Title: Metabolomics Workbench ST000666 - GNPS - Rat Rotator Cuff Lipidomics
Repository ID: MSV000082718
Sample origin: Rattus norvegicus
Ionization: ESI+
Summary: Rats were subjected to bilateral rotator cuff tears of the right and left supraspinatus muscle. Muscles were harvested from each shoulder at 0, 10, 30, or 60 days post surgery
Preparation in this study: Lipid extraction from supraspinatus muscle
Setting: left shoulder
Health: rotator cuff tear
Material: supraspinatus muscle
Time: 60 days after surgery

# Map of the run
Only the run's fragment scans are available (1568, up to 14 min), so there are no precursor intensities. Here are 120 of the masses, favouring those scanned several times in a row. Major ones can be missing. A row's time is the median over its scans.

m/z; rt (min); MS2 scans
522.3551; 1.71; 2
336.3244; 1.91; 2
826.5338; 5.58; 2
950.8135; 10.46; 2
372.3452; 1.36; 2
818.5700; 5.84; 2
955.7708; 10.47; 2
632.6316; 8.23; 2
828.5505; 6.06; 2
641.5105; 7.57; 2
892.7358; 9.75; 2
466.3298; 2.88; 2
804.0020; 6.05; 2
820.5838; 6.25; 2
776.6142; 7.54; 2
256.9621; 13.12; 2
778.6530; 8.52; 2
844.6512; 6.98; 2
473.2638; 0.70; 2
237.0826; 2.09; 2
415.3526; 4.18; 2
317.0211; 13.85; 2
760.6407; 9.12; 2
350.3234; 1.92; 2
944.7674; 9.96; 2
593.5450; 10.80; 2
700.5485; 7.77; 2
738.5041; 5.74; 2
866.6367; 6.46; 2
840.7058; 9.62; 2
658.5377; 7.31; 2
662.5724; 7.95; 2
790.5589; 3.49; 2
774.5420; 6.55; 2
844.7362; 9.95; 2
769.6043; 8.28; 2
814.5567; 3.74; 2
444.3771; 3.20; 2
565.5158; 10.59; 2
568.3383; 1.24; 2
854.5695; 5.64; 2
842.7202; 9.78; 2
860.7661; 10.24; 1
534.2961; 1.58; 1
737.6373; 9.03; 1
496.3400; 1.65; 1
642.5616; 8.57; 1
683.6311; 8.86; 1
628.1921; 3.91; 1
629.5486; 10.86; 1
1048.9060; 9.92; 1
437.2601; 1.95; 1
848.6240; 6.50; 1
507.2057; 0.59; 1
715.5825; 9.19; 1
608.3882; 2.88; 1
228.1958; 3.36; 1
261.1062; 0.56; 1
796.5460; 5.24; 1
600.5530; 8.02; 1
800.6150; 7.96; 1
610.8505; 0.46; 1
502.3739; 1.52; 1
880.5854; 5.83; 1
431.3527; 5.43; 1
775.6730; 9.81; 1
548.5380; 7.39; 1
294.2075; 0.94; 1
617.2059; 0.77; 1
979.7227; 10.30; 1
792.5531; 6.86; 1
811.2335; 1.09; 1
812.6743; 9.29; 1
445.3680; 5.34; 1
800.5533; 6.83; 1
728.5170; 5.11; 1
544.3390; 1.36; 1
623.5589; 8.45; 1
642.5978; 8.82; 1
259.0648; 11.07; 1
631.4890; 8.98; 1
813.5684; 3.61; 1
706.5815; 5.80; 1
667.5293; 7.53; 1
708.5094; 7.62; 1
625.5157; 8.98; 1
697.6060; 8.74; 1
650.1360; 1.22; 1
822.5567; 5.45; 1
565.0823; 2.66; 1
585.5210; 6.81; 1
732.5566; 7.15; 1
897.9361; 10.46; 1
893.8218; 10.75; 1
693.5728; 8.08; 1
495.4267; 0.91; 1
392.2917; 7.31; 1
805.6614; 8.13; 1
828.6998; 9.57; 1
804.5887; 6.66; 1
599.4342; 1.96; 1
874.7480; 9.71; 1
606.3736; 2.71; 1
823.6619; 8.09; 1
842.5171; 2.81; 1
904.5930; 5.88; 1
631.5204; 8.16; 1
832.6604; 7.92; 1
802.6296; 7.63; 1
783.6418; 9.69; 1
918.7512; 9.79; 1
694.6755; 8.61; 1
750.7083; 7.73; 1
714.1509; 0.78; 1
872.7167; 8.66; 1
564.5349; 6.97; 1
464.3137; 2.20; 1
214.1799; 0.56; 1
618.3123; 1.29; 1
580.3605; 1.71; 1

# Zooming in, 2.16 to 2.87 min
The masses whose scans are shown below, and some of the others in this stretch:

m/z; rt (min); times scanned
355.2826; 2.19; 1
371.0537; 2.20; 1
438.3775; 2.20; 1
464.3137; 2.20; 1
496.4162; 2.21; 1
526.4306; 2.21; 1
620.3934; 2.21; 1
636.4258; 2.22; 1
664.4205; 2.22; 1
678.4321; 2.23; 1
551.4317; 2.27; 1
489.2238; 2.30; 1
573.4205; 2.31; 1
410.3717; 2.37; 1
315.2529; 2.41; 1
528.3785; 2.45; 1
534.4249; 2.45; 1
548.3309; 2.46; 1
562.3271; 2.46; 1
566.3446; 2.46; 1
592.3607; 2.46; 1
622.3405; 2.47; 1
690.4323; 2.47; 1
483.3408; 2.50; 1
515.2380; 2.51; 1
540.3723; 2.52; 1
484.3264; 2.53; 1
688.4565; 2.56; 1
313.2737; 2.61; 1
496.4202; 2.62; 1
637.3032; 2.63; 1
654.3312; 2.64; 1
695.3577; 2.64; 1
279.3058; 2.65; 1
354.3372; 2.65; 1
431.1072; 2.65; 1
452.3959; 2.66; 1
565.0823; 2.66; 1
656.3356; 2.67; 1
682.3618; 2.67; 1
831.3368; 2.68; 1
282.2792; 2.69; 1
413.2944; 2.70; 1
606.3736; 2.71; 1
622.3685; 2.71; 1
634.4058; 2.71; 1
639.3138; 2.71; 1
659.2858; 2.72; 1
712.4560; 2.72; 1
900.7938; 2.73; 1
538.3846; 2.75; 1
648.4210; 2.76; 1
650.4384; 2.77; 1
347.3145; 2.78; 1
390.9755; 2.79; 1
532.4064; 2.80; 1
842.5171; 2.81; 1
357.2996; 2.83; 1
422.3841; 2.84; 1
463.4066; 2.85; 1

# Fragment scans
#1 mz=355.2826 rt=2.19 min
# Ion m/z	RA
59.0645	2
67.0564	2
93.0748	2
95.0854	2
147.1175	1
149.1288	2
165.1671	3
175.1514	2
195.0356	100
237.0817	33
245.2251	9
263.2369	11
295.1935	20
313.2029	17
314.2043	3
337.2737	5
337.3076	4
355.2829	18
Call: Ion formula C21H39O4+; adduct and structure open. This scan alone may not settle the call. Much of the strong signal is not assigned to this ion.

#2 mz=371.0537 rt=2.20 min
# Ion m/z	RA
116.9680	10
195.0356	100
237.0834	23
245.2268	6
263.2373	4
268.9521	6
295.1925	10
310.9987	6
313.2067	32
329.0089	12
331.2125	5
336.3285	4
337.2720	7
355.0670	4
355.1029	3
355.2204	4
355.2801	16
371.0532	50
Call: Tentative composition C22H11O6+. May be an in-source fragment. Much of the strong signal is not assigned to this ion.

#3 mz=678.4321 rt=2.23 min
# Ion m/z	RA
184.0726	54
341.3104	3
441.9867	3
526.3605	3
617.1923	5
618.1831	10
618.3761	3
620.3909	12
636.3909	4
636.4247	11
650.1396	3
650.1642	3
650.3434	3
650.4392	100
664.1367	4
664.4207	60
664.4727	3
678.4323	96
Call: Tentative formulas, best first: C34H65NO10P+ 0.57; C39H61NNaO7+ 0.09. If right, neutral C34H64NO10P, [M+H]+. Under C34H65NO10P+: assigned ions: 664.4207 C33H63NO10P+, 650.4392 C33H65NO9P+, 636.4247 C32H63NO9P+, 620.3909 C31H59NO9P+, 184.0726 C5H15NO4P+. Neutral losses: CO to 650.4392, C2H2O to 636.4247.

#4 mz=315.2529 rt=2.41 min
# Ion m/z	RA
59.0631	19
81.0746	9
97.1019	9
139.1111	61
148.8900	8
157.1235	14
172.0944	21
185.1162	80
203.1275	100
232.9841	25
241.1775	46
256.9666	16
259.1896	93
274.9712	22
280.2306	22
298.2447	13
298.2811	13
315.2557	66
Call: Low-mass fragments fit 97.1019 C7H13+.

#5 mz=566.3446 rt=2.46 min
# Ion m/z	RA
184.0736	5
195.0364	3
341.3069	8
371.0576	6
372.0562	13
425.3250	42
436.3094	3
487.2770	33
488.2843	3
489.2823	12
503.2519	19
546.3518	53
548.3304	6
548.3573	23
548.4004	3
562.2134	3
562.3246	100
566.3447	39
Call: Ion formula C27H53NO9P+; adduct and structure open. This scan alone may not settle the call. Much of the strong signal is not assigned to this ion.

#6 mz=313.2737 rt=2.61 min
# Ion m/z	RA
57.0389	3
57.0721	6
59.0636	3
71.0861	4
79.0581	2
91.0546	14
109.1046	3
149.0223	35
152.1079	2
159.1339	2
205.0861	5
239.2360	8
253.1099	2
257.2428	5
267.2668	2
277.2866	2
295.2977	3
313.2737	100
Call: Low-mass fragments fit 91.0546 C7H7+, 71.0861 C5H11+. Often a marker: 91.0546 (benzyl or tropylium); isomers are possible.

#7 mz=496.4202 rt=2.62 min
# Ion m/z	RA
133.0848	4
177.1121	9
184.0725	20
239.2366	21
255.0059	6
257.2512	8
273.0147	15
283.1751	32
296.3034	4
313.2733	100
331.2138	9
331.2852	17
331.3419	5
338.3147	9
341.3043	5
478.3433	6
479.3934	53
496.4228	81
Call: Ion formula C26H58NO7+; adduct and structure open. This scan alone may not settle the call.

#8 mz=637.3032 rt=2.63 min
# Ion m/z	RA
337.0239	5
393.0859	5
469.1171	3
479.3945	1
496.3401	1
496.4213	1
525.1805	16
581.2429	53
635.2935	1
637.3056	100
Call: Tentative composition C33H51O8P2+. This ion alone may not settle the call. Confidence 0.76.
Fragment ions: 637.3056 precursor; 581.2429 C29H43O8P2+; 525.1805 C25H35O8P2+; 469.1171 C21H27O8P2+; 393.0859 C15H23O8P2+; 337.0239 C11H15O8P2+

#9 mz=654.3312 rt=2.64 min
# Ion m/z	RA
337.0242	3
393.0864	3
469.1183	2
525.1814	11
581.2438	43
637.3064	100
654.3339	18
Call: Tentatively CC(C)(C)c1ccc(OP2(=O)OCC3(CO2)COP(=O)(Oc2ccc(C(C)(C)C)cc2C(C)(C)C)OC3)c(C(C)(C)C)c1 (C33H50O8P2, [M+NH4]+). Confidence 0.63.
Candidates for C33H50O8P2 [M+NH4]+, with the chance of each: CC(C)(C)c1ccc(OP2(=O)OCC3(CO2)COP(=O)(Oc2ccc(C(C)(C)C)cc2C(C)(C)C)OC3)c(C(C)(C)C)c1 63%; not listed 37%
Fragment ions: 654.3339 precursor; 637.3064 C33H51O8P2+; 581.2438 C29H43O8P2+; 525.1814 C25H35O8P2+

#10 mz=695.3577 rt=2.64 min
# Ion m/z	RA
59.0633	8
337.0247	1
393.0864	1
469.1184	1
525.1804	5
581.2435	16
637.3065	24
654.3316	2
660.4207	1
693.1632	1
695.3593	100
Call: Tentative composition C35H57N2O8P2+. This ion alone may not settle the call. Confidence 0.73.
Fragment ions: 695.3593 precursor; 654.3316 C33H54NO8P2+; 637.3065 C33H51O8P2+; 581.2435 C29H43O8P2+; 525.1804 C25H35O8P2+

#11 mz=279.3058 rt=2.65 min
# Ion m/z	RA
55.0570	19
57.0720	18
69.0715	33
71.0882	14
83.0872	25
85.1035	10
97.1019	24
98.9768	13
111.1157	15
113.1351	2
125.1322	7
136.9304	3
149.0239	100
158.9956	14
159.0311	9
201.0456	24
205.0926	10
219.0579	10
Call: Ion formula C20H39+; adduct and structure open. Much of the strong signal is not assigned to this ion.

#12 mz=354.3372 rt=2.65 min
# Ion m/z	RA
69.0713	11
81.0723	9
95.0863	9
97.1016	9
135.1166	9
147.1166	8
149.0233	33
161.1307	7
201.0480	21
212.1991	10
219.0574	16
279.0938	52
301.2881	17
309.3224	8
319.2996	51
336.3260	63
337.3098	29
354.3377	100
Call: Ion formula C22H44NO2+; adduct and structure open. This scan alone may not settle the call. Confidence 0.97.
Fragment ions: 354.3377 precursor; 337.3098 C22H41O2+; 336.3260 C22H42NO+; 319.2996 C22H39O+; 301.2881 C22H37+; 147.1166 C11H15+; 135.1166 C10H15+; 97.1016 C7H13+; 95.0863 C7H11+

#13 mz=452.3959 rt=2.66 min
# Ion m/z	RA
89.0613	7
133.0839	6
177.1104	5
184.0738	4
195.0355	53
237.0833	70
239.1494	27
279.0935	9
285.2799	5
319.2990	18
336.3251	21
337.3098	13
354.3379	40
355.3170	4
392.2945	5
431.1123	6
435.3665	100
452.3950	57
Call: Tentative composition C24H54NO6+. This scan alone may not settle the call. Confidence 0.85.
Fragment ions: 452.3950 precursor; 435.3665 C24H51O6+; 354.3379 C22H44NO2+; 337.3098 C22H41O2+; 336.3251 C22H42NO+; 319.2990 C22H39O+; 239.1494 C10H23O6+

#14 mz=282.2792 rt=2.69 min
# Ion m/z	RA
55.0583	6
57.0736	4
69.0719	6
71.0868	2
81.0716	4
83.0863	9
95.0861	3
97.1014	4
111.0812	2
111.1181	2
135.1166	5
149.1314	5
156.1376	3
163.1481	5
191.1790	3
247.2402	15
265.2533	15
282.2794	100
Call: Ion C18H36NO+, likely [M+H]+ of C18H35NO; structure open.

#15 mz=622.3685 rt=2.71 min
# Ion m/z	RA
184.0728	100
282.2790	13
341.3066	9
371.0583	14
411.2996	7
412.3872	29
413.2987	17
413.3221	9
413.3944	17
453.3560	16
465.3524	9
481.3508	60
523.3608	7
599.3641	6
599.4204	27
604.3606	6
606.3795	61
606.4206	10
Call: Tentative composition C30H57NO10P+. Confidence 0.76. Likely class: Glycerophospholipids.
Fragment ions: 604.3606 C30H55NO9P+; 523.3608 C30H51O7+; 481.3508 C28H49O6+; 465.3524 C28H50O3P+; 453.3560 C27H49O5+; 341.3066 C21H41O3+; 282.2790 C18H36NO+; 184.0728 C5H15NO4P+

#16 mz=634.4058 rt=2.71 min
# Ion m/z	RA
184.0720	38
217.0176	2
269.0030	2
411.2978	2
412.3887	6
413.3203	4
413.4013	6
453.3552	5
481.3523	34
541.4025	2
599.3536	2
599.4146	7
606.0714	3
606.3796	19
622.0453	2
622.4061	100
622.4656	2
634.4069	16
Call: Tentatively the lipid PS 26:0 (C32H62NO10P, [M+H-H2O]+). Confidence 0.59.
Fragment ions: 634.4069 precursor; 606.3796 C30H57NO9P+; 481.3523 C28H49O6+; 413.4013 C26H53O3+

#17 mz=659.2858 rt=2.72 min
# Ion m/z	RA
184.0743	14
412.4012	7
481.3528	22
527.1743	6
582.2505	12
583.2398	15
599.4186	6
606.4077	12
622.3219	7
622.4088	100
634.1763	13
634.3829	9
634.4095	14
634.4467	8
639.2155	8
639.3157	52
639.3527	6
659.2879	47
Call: Elutes with scan 9, and the two masses fit one molecule, C33H50O8P2, as [M+NH4]+ there and [M+Na]+ here. The ion is then C33H50NaO8P2+.

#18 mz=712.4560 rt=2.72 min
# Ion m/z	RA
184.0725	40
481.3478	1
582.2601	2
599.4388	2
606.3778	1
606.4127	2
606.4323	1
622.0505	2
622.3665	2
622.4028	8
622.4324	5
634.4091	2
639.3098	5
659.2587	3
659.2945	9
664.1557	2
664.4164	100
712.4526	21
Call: Tentative composition C38H67NO9P+. This scan alone may not settle the call.

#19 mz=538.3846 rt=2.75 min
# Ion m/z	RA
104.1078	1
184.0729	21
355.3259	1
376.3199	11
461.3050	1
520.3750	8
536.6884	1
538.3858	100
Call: [M+H]+ of LPC 19:0, C27H56NO7P (rule-based lipid annotation).
Fragment ions: 538.3858 precursor; 520.3750 C27H55NO6P+; 376.3199 C24H42NO2+; 184.0729 C5H15NO4P+; 104.1078 C5H14NO+

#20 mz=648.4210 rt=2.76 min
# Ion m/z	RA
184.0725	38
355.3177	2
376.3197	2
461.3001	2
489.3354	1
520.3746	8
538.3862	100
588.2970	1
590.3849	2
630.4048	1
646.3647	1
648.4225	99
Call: Tentative formulas, best first: C33H63NO9P+ 0.47; C35H58N3O8+ 0.11.

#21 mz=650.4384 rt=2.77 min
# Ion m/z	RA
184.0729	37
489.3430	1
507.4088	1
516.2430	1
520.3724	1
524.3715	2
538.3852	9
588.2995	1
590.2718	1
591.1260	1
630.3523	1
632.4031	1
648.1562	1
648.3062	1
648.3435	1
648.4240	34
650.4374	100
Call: Ion formula C33H65NO9P+; adduct and structure open. Confidence 0.96. Likely class: Glycerophospholipids.
Fragment ions: 650.4374 precursor; 538.3852 C27H57NO7P+; 524.3715 C26H55NO7P+; 184.0729 C5H15NO4P+

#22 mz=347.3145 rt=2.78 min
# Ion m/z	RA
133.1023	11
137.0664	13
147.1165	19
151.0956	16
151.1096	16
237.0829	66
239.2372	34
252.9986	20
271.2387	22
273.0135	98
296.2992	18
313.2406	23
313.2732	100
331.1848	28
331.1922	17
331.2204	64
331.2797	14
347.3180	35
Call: Tentative composition C20H43O4+. This ion alone may not settle the call. Much of the strong signal is not assigned to this ion.

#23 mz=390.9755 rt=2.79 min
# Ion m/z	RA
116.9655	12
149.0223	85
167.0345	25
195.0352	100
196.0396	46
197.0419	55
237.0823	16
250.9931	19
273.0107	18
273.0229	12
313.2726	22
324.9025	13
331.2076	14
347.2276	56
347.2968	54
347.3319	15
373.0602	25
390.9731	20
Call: No annotation.

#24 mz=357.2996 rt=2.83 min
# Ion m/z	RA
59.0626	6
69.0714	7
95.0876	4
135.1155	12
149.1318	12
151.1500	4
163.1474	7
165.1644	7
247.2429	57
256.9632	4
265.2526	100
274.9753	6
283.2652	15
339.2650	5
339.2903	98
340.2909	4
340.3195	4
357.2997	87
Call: Ion C21H41O4+, likely [M+H]+ of C21H40O4; structure open. Confidence 0.92. Likely class: Glycerolipids. This scan alone may not settle the call.
Fragment ions: 357.2997 precursor; 339.2903 C21H39O3+; 265.2526 C18H33O+; 247.2429 C18H31+; 165.1644 C12H21+; 163.1474 C12H19+; 149.1318 C11H17+

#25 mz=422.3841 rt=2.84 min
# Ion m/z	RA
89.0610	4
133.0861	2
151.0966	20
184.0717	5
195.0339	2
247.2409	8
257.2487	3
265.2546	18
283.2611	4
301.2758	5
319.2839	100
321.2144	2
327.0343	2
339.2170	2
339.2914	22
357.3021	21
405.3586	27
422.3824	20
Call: Ion C23H52NO5+, likely [M+NH4]+ of C23H48O5; structure open. This scan alone may not settle the call. Confidence 0.90.
Fragment ions: 422.3824 precursor; 405.3586 C23H49O5+; 319.2839 C18H39O4+; 151.0966 C6H15O4+

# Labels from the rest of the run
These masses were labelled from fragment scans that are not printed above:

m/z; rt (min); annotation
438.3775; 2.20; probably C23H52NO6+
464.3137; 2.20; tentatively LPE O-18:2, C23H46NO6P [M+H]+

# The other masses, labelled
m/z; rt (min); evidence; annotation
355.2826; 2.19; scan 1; probably C21H39O4+ (the spectrum may be mixed)
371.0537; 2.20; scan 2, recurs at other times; tentatively C22H11O6+ (the spectrum may be mixed) (perhaps background, or a peak's tail)
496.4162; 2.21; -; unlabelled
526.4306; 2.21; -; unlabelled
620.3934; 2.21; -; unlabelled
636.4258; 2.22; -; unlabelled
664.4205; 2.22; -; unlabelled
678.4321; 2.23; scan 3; unlabelled
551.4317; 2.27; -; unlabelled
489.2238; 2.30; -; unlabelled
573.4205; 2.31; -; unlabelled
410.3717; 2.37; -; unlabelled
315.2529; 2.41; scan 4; unlabelled
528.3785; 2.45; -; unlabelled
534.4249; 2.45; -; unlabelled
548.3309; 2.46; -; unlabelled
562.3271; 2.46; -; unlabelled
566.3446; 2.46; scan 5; probably C27H53NO9P+ (the spectrum may be mixed)
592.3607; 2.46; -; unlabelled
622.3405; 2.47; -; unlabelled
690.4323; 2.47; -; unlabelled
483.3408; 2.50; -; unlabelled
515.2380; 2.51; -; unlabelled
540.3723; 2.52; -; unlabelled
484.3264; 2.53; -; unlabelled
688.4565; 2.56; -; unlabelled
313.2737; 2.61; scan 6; unlabelled
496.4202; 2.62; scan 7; probably C26H58NO7+
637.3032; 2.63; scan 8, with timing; probably [M+H]+ of the molecule that gives 654.3312 (C33H50O8P2), usually a lab contaminant
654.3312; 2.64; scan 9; tentatively CC(C)(C)c1ccc(OP2(=O)OCC3(CO2)COP(=O)(Oc2ccc(C(C)(C)C)cc2C(C)(C)C)OC3)c(C(C)(C)C)c1, C33H50O8P2 [M+NH4]+, usually a lab contaminant
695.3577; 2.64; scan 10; tentatively C35H57N2O8P2+
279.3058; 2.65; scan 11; probably C20H39+ (the spectrum may be mixed)
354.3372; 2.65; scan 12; probably C22H44NO2+
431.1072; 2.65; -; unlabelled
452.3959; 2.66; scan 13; tentatively C24H54NO6+
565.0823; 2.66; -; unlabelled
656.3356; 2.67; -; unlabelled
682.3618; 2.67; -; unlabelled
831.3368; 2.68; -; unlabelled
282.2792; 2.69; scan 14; probably C18H35NO [M+H]+
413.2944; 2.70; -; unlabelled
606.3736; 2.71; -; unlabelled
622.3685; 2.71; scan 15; tentatively C30H57NO10P+
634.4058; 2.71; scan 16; tentatively PS 26:0, C32H62NO10P [M+H-H2O]+
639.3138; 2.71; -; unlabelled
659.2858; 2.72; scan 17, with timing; probably [M+Na]+ of the molecule that gives 654.3312 (C33H50O8P2), usually a lab contaminant
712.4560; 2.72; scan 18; tentatively C38H67NO9P+
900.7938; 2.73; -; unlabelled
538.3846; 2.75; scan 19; LPC 19:0, C27H56NO7P [M+H]+
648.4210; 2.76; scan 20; unlabelled
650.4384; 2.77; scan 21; C33H65NO9P+
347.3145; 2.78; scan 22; tentatively C20H43O4+ (the spectrum may be mixed)
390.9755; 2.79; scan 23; unlabelled
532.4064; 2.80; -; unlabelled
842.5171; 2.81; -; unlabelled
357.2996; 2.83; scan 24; probably C21H40O4 [M+H]+
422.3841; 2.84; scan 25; probably C23H48O5 [M+NH4]+
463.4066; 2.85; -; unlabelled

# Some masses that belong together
- At 2.64 min, 3 masses probably come from one molecule, tentatively CC(C)(C)c1ccc(OP2(=O)OCC3(CO2)COP(=O)(Oc2ccc(C(C)(C)C)cc2C(C)(C)C)OC3)c(C(C)(C)C)c1 (C33H50O8P2), usually a lab contaminant: 654.3312 [M+NH4]+, 637.3032 [M+H]+ and 659.2858 [M+Na]+.